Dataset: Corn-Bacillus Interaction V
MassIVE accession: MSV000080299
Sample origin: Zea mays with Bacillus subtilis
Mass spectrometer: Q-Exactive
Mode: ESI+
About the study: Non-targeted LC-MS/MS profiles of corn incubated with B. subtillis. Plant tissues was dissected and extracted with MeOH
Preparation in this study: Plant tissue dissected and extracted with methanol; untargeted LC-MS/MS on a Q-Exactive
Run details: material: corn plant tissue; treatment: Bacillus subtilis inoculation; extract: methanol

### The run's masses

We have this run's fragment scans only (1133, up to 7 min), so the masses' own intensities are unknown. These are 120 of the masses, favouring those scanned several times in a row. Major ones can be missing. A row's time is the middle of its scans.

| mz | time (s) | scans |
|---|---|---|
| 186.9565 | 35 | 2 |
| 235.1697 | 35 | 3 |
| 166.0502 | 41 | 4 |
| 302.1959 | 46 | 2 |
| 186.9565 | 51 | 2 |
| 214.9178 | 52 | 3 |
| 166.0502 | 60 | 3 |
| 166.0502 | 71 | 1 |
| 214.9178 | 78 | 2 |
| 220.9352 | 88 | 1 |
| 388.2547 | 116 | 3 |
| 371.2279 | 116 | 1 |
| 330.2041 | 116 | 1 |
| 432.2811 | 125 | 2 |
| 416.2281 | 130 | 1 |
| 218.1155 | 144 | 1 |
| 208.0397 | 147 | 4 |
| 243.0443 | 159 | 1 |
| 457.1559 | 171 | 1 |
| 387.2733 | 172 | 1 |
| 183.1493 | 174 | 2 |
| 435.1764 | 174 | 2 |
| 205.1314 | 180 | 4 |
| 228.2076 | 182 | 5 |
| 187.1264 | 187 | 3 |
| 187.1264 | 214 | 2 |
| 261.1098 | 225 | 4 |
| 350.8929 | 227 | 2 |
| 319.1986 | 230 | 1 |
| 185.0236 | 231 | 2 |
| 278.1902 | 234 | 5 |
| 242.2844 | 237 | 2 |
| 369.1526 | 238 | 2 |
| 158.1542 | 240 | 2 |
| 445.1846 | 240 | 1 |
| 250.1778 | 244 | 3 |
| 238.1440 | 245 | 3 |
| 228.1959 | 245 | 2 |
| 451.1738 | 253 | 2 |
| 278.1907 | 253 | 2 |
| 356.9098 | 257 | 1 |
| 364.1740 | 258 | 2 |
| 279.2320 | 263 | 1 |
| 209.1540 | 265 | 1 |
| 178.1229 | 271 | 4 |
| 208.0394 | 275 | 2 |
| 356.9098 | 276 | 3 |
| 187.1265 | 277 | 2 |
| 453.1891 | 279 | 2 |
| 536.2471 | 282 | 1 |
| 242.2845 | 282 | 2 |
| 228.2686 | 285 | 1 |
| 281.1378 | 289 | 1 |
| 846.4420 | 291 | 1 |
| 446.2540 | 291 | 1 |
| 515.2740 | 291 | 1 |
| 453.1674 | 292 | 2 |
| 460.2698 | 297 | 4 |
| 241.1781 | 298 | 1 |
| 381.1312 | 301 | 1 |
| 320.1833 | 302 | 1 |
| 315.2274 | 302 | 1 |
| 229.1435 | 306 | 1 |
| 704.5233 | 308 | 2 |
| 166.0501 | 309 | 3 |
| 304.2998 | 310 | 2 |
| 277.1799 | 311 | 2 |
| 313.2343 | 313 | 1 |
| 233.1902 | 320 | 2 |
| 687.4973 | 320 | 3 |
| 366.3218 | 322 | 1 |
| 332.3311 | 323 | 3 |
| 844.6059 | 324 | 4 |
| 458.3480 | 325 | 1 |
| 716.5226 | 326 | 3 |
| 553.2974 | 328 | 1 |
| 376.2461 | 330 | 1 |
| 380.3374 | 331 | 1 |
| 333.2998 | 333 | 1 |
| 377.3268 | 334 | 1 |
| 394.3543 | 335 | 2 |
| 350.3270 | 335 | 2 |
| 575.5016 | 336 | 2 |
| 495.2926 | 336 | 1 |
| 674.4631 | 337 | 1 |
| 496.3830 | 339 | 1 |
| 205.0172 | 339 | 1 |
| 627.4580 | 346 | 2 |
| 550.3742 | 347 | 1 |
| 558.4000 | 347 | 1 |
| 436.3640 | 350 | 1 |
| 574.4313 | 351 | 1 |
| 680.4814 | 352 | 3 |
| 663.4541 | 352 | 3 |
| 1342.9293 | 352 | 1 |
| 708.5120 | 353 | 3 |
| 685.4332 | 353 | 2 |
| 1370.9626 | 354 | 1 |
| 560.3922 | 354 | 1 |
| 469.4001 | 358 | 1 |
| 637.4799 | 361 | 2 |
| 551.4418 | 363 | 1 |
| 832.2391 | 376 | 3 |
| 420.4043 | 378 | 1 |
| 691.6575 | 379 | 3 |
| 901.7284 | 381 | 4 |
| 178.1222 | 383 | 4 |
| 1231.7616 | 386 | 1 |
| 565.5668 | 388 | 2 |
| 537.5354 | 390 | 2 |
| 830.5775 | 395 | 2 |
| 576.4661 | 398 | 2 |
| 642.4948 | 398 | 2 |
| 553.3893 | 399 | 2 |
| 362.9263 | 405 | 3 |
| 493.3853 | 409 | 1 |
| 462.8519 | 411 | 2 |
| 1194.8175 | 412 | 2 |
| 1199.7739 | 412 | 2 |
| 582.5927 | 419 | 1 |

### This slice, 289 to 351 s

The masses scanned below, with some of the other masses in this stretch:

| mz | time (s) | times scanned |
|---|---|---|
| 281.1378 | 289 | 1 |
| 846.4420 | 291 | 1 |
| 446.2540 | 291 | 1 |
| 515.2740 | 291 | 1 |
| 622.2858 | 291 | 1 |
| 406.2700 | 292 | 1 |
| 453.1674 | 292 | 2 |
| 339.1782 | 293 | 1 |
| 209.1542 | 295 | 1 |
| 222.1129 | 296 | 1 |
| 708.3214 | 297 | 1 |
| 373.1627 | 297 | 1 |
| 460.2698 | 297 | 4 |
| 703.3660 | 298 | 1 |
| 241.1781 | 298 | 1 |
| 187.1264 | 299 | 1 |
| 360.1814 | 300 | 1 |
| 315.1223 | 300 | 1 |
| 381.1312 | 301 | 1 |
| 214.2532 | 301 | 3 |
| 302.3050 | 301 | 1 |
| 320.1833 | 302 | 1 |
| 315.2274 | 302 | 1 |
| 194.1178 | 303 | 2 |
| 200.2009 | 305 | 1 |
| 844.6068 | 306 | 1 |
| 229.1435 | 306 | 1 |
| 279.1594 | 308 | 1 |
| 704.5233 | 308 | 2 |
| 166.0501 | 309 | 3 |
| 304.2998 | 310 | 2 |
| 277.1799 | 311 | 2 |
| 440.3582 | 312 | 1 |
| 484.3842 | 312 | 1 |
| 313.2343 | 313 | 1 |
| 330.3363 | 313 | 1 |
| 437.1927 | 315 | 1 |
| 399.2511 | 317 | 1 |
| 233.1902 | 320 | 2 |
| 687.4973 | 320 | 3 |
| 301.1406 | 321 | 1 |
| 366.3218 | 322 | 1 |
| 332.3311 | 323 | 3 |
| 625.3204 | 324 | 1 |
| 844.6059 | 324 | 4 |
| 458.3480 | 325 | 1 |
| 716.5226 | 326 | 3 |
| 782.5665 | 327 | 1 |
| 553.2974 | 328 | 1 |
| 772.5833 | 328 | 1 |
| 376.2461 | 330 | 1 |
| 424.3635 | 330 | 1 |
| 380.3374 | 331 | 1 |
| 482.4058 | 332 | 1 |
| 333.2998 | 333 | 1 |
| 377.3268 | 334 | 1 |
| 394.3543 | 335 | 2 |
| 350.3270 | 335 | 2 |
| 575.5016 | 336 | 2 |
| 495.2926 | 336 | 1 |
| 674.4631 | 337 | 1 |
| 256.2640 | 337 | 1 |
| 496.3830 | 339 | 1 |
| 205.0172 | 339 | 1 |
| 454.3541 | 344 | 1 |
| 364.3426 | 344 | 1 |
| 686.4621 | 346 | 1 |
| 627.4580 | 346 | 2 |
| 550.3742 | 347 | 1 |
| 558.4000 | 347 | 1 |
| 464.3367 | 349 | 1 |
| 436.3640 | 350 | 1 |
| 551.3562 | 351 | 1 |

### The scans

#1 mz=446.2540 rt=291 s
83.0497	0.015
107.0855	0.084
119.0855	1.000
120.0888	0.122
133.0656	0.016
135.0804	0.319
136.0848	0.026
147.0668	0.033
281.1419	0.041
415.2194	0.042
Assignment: C25H36NO6+; most likely C25H32O6 as [M+NH4]+. No structure assigned. (p = 0.90).
Ranked candidates for C25H32O6 [M+NH4]+:
Cc1ccc(C2OC(C(O)CO)C3OC(c4ccc(C)c(C)c4)OC(C)C3O2)cc1C 0.13
Cc1ccc(C2OC3COC(c4ccc(C(C)C)cc4)OC3C(C(O)CO)O2)cc1C 0.09
Cc1ccc(C2OCC3OC(c4ccc(C(C)C)cc4)OC(C(O)CO)C3O2)cc1C 0.05
not listed 0.73
Peak formulas, by exact mass:
m/z 135.0804 C9H11O+
m/z 119.0855 C9H11+
m/z 107.0855 C8H11+

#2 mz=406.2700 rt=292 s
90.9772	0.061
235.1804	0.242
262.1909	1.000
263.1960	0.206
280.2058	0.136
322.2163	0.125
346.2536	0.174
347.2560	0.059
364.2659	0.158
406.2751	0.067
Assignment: The ion is C22H36N3O4+. (p = 0.99).
Peak formulas, by exact mass:
m/z 280.2058 C20H26N+
m/z 262.1909 C15H24N3O+
m/z 235.1804 C14H23N2O+

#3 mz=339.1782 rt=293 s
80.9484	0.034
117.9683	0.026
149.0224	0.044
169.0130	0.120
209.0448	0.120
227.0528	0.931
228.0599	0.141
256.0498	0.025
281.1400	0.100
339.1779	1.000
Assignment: C16H28NaO6+; most likely C16H28O6 as [M+Na]+. No structure assigned. (p = 0.92).
Peak formulas, by exact mass:
m/z 339.1779 C16H28NaO6+ precursor
m/z 227.0528 C8H12NaO6+
m/z 149.0224 C8H5O3+

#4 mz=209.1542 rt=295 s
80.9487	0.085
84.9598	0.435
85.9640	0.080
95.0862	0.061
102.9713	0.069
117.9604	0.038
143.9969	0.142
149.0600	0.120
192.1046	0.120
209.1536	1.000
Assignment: Ion formula probably C13H21O2+. This spectrum alone may not be enough to confirm it.

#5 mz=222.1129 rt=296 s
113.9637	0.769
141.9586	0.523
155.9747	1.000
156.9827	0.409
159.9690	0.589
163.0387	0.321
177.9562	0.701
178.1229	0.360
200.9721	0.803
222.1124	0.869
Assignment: Ion formula probably C12H16NO3+. This spectrum alone may not be enough to confirm it. Much of the strong signal is not assigned to this ion.

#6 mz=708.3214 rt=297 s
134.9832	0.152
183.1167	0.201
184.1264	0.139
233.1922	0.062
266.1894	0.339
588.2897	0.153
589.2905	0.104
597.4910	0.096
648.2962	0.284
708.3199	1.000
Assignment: No confident match or formula.

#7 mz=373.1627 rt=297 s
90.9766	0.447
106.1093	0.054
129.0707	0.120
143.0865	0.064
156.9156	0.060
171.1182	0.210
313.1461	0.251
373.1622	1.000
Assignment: C19H26NaO6+; most likely C19H26O6 as [M+Na]+. No structure assigned.

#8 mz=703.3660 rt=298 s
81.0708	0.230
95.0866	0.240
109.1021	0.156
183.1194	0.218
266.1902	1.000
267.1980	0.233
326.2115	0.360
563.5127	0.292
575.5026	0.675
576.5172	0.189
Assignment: Unknown.

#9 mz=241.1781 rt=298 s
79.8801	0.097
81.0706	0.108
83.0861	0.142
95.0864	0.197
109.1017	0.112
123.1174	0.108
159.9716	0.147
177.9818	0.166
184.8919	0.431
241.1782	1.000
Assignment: Ion formula probably C12H26NaO3+. Another ion of the same compound would help confirm this.

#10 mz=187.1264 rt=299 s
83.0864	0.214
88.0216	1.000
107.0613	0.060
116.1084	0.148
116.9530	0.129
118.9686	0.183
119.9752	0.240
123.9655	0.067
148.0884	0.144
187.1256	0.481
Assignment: Ion formula probably C9H19N2S+. (p = 0.51).
Ranked candidates for C9H18N2S [M+H]+:
3-cyclohexyl-1,1-dimethylthiourea, CN(C)C(=S)NC1CCCCC1 0.34
not listed 0.66
Peak formulas, by exact mass:
m/z 187.1256 C9H19N2S+ precursor
m/z 88.0216 C3H6NS+
m/z 83.0864 C6H11+

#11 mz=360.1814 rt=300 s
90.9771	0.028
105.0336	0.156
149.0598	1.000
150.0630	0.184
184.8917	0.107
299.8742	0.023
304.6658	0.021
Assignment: Ion formula probably C20H26NO5+. (p = 0.53).
Peak formulas, by exact mass:
m/z 149.0598 C9H9O2+
m/z 105.0336 C7H5O+

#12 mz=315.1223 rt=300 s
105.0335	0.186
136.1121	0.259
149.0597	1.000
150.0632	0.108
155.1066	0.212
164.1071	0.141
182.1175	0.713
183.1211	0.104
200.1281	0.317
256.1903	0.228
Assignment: Likely Diethylene glycol dibenzoate, O=C(OCCOCCOC(=O)c1ccccc1)c1ccccc1 (C18H18O5, [M+H]+). Much of the strong signal is not assigned to this ion.

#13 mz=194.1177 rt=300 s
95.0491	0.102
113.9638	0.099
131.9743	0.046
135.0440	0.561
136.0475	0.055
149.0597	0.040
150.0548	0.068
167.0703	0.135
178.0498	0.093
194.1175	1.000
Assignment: C11H16NO2+; most likely C11H15NO2 as [M+H]+. No structure assigned. (p = 0.74).
Peak formulas, by exact mass:
m/z 194.1175 C11H16NO2+ precursor
m/z 150.0548 C8H8NO2+
m/z 149.0597 C9H9O2+
m/z 135.0440 C8H7O2+
m/z 95.0491 C6H7O+

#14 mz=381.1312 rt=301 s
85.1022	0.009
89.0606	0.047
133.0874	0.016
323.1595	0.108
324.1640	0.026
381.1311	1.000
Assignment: Ion formula probably C20H22NaO6+. A better scan would help confirm this.

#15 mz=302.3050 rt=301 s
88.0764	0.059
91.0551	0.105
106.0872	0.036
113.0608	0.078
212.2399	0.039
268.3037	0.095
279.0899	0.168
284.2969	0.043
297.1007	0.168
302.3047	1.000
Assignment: Ion formula probably C18H40NO2+.

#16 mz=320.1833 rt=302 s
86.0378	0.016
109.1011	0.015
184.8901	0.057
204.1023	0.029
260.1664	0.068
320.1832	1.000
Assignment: Ion formula probably C16H27NNaO4+.

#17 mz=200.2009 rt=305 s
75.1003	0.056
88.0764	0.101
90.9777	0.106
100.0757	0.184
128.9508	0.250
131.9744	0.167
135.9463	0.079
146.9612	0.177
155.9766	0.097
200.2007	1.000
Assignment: C12H26NO+; most likely C12H25NO as [M+H]+. No structure assigned.

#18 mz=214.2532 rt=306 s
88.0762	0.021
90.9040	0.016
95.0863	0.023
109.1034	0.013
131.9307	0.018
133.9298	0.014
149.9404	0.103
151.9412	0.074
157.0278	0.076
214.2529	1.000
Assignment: The ion is C14H32N+. A better scan would help confirm this.

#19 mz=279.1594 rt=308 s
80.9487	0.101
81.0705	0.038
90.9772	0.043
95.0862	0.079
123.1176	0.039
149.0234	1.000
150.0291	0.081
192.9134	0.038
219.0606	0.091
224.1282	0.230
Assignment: C16H23O4+; most likely C16H22O4 as [M+H]+. No structure assigned. (p = 0.92).
Ranked candidates for C16H22O4 [M+H]+:
Octyl hydrogen phthalate, CCCCCCCCOC(=O)c1ccccc1C(=O)O 0.28
Dibutyl phthalate, CCCCOC(=O)c1ccccc1C(=O)OCCCC 0.07
Diisobutyl phthalate, CC(C)COC(=O)c1ccccc1C(=O)OCC(C)C 0.05
not listed 0.60
Peak formulas, by exact mass:
m/z 149.0234 C8H5O3+
m/z 95.0862 C7H11+

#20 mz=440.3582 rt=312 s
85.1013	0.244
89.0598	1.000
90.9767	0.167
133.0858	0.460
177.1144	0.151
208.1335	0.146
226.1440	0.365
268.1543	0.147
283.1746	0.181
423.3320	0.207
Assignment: The ion is C22H50NO7+. (p = 0.98).
Peak formulas, by exact mass:
m/z 423.3320 C22H47O7+
m/z 283.1746 C12H27O7+
m/z 226.1440 C12H20NO3+
m/z 208.1335 C12H18NO2+
m/z 177.1144 C11H15NO+•
m/z 133.0858 C6H13O3+
m/z 89.0598 C4H9O2+
m/z 85.1013 C6H13+

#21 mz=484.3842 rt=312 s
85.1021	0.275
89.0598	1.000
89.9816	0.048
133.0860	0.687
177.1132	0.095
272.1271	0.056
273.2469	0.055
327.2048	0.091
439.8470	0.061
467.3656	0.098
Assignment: C24H54NO8+; most likely C24H50O8 as [M+NH4]+. No structure assigned. (p = 0.97).
Ranked candidates for C24H50O8 [M+NH4]+:
CCCCCCCCCCOCCOCCOCCOCCOCCOCCOCCO 0.49
CC(C)CCCCCCCOCCOCCOCCOCCOCCOCCOCCO 0.04
not listed 0.47
Peak formulas, by exact mass:
m/z 177.1132 C8H17O4+
m/z 133.0860 C6H13O3+
m/z 89.0598 C4H9O2+
m/z 85.1021 C6H13+

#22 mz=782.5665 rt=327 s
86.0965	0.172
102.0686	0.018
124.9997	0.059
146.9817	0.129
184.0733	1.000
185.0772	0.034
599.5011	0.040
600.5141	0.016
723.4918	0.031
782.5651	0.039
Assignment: The ion is C42H82NNaO8P+. (p = 0.95).
Peak formulas, by exact mass:
m/z 782.5651 C42H82NNaO8P+ precursor
m/z 146.9817 C2H5NaO4P+
m/z 86.0965 C5H12N+

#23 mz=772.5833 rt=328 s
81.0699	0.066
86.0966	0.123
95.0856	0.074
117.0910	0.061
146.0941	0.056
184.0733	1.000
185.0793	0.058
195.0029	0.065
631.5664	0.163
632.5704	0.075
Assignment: The ion is C43H83NO8P+. (p = 0.98).
Peak formulas, by exact mass:
m/z 631.5664 C41H75O4+
m/z 184.0733 C5H15NO4P+
m/z 117.0910 C6H13O2+
m/z 95.0856 C7H11+
m/z 86.0966 C5H12N+
m/z 81.0699 C6H9+

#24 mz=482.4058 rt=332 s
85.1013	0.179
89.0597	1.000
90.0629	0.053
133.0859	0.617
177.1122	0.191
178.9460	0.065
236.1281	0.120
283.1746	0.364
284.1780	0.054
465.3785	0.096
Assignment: C25H56NO7+; most likely C25H52O7 as [M+NH4]+. No structure assigned. (p = 0.98).
Peak formulas, by exact mass:
m/z 465.3785 C25H53O7+
m/z 283.1746 C12H27O7+
m/z 85.1013 C6H13+

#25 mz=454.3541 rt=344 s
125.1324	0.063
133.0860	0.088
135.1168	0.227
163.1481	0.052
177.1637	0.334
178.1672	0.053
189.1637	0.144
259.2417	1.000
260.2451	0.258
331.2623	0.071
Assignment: C26H48NO5+; most likely C26H44O5 as [M+NH4]+. No structure assigned. (p = 0.95).
Ranked candidates for C26H44O5 [M+NH4]+:
CC(C)C1=CC2CCC3C(C)(C(=O)OCCOCCOCCO)CCCC3(C)C2CC1 (in silico) 0.12
not listed 0.88
Peak formulas, by exact mass:
m/z 259.2417 C19H31+
m/z 189.1637 C14H21+
m/z 177.1637 C13H21+
m/z 163.1481 C12H19+
m/z 135.1168 C10H15+
m/z 125.1324 C9H17+

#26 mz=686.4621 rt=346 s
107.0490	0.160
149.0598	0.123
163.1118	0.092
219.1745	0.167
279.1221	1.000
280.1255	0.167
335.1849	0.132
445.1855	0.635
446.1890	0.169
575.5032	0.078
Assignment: C40H64NO8+; most likely C40H60O8 as [M+NH4]+. No structure assigned. (p = 0.93). Likely class: Benzene and substituted derivatives.
Ranked candidates for C40H60O8 [M+NH4]+:
CC(C)(C)c1cc(CCC(=O)OCC2(COC(=O)CCc3cc(C(C)(C)C)c(O)c(C(C)(C)C)c3)COCOC2)cc(C(C)(C)C)c1O (in silico) 0.19
CC(COC=O)(COC(=O)CCc1cc(C(C)(C)C)c(O)c(C(C)(C)C)c1)COC(=O)CCc1cc(C(C)(C)C)c(O)c(C(C)(C)C)c1 0.05
not listed 0.76
Peak formulas, by exact mass:
m/z 445.1855 C24H29O8+
m/z 335.1849 C19H27O5+
m/z 279.1221 C15H19O5+
m/z 219.1745 C15H23O+
m/z 163.1118 C11H15O+
m/z 149.0598 C9H9O2+
m/z 107.0490 C7H7O+

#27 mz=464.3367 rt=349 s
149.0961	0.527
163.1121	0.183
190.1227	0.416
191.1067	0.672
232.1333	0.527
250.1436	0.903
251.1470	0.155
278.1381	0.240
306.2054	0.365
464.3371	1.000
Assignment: The ion is C27H46NO5+. (p = 0.92).
Peak formulas, by exact mass:
m/z 464.3371 C27H46NO5+ precursor
m/z 306.2054 C18H28NO3+
m/z 278.1381 C15H20NO4+
m/z 250.1436 C14H20NO3+
m/z 232.1333 C14H18NO2+
m/z 191.1067 C12H15O2+
m/z 190.1227 C12H16NO+
m/z 163.1121 C11H15O+
m/z 149.0961 C10H13O+

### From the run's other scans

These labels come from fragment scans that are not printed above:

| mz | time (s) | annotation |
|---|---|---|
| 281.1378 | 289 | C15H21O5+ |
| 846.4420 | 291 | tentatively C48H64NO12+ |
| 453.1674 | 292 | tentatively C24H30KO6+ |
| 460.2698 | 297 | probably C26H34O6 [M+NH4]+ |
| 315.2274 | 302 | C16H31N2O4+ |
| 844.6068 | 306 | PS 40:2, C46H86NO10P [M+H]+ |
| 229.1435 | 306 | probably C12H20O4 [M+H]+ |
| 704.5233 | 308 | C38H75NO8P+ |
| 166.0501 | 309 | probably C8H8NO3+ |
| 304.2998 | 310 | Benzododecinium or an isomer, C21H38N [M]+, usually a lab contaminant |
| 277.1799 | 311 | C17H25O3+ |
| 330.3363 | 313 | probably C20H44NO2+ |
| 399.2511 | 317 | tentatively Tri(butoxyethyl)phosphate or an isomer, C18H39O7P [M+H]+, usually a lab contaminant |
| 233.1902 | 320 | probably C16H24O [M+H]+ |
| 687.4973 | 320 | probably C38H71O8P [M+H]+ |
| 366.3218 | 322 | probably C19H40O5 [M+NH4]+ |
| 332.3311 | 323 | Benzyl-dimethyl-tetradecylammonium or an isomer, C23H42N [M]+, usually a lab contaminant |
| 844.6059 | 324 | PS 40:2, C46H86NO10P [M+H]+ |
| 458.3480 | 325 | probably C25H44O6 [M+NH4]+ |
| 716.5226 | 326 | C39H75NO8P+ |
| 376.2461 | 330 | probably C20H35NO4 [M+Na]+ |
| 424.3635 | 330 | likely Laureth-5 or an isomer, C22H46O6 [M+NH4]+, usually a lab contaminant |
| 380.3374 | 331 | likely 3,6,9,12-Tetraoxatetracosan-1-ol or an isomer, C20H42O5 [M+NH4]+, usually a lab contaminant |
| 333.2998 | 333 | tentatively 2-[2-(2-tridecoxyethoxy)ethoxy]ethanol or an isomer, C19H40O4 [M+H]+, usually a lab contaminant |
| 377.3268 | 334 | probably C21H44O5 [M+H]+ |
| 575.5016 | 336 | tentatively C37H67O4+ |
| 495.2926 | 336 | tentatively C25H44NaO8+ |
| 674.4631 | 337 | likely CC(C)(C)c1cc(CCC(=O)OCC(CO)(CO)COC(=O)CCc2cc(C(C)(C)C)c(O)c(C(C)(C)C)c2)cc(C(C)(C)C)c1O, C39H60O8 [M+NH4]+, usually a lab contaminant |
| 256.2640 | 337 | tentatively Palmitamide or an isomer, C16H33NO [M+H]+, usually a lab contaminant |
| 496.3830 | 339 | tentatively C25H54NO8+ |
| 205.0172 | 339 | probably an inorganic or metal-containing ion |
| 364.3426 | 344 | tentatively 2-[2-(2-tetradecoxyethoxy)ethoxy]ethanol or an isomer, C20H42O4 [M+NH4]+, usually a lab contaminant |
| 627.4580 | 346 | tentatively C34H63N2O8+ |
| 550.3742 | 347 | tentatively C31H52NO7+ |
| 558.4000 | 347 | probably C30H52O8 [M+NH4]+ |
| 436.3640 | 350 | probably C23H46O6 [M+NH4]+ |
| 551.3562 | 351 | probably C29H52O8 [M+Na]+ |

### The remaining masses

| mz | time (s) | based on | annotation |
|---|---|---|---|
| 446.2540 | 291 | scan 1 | probably C25H32O6 [M+NH4]+ |
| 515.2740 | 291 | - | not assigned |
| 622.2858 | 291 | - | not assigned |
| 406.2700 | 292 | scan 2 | C22H36N3O4+ |
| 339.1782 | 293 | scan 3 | probably C16H28O6 [M+Na]+ |
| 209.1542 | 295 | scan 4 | tentatively C13H21O2+ |
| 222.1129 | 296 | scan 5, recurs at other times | tentatively C12H16NO3+ (the spectrum may be mixed) (perhaps background, or a peak's tail) |
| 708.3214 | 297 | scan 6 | not assigned |
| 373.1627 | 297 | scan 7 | probably C19H26O6 [M+Na]+ |
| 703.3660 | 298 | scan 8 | not assigned |
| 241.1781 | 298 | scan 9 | tentatively C12H26NaO3+ |
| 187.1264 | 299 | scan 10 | tentatively C9H19N2S+ |
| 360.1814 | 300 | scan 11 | tentatively C20H26NO5+ |
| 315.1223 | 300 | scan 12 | likely Diethylene glycol dibenzoate, C18H18O5 [M+H]+ (the spectrum may be mixed), usually a lab contaminant |
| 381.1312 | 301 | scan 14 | tentatively C20H22NaO6+ |
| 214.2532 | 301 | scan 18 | probably C14H32N+ |
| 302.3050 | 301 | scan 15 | tentatively C18H40NO2+ |
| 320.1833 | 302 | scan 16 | tentatively C16H27NNaO4+ |
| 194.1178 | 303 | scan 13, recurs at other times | probably C11H15NO2 [M+H]+ (perhaps background, or a peak's tail) |
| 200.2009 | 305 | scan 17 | probably C12H25NO [M+H]+ |
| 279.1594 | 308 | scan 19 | probably C16H22O4 [M+H]+ |
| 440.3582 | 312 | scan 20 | C22H50NO7+ |
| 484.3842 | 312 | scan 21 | probably C24H50O8 [M+NH4]+ |
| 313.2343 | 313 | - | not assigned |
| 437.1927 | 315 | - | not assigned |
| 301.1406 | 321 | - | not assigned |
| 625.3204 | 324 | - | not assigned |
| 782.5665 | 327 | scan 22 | C42H82NNaO8P+ |
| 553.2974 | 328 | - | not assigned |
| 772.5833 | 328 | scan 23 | C43H83NO8P+ |
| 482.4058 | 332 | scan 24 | probably C25H52O7 [M+NH4]+ |
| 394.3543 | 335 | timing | probably [M+NH4]+ of the molecule that gives 377.3268 (C21H44O5) |
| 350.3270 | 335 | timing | probably [M+NH4]+ of the molecule that gives 333.2998 (tentatively 2-[2-(2-tridecoxyethoxy)ethoxy]ethanol or an isomer), usually a lab contaminant |
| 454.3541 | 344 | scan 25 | probably C26H44O5 [M+NH4]+ |
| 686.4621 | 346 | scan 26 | probably C40H60O8 [M+NH4]+ |
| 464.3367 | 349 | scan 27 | C27H46NO5+ |

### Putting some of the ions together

- At 333 s, 2 masses probably come from one molecule, tentatively 2-[2-(2-tridecoxyethoxy)ethoxy]ethanol or an isomer (C19H40O4), usually a lab contaminant: 333.2998 [M+H]+ and 350.3270 [M+NH4]+.
- At 334 s, 2 masses probably come from one molecule, C21H44O5: 377.3268 [M+H]+ and 394.3543 [M+NH4]+.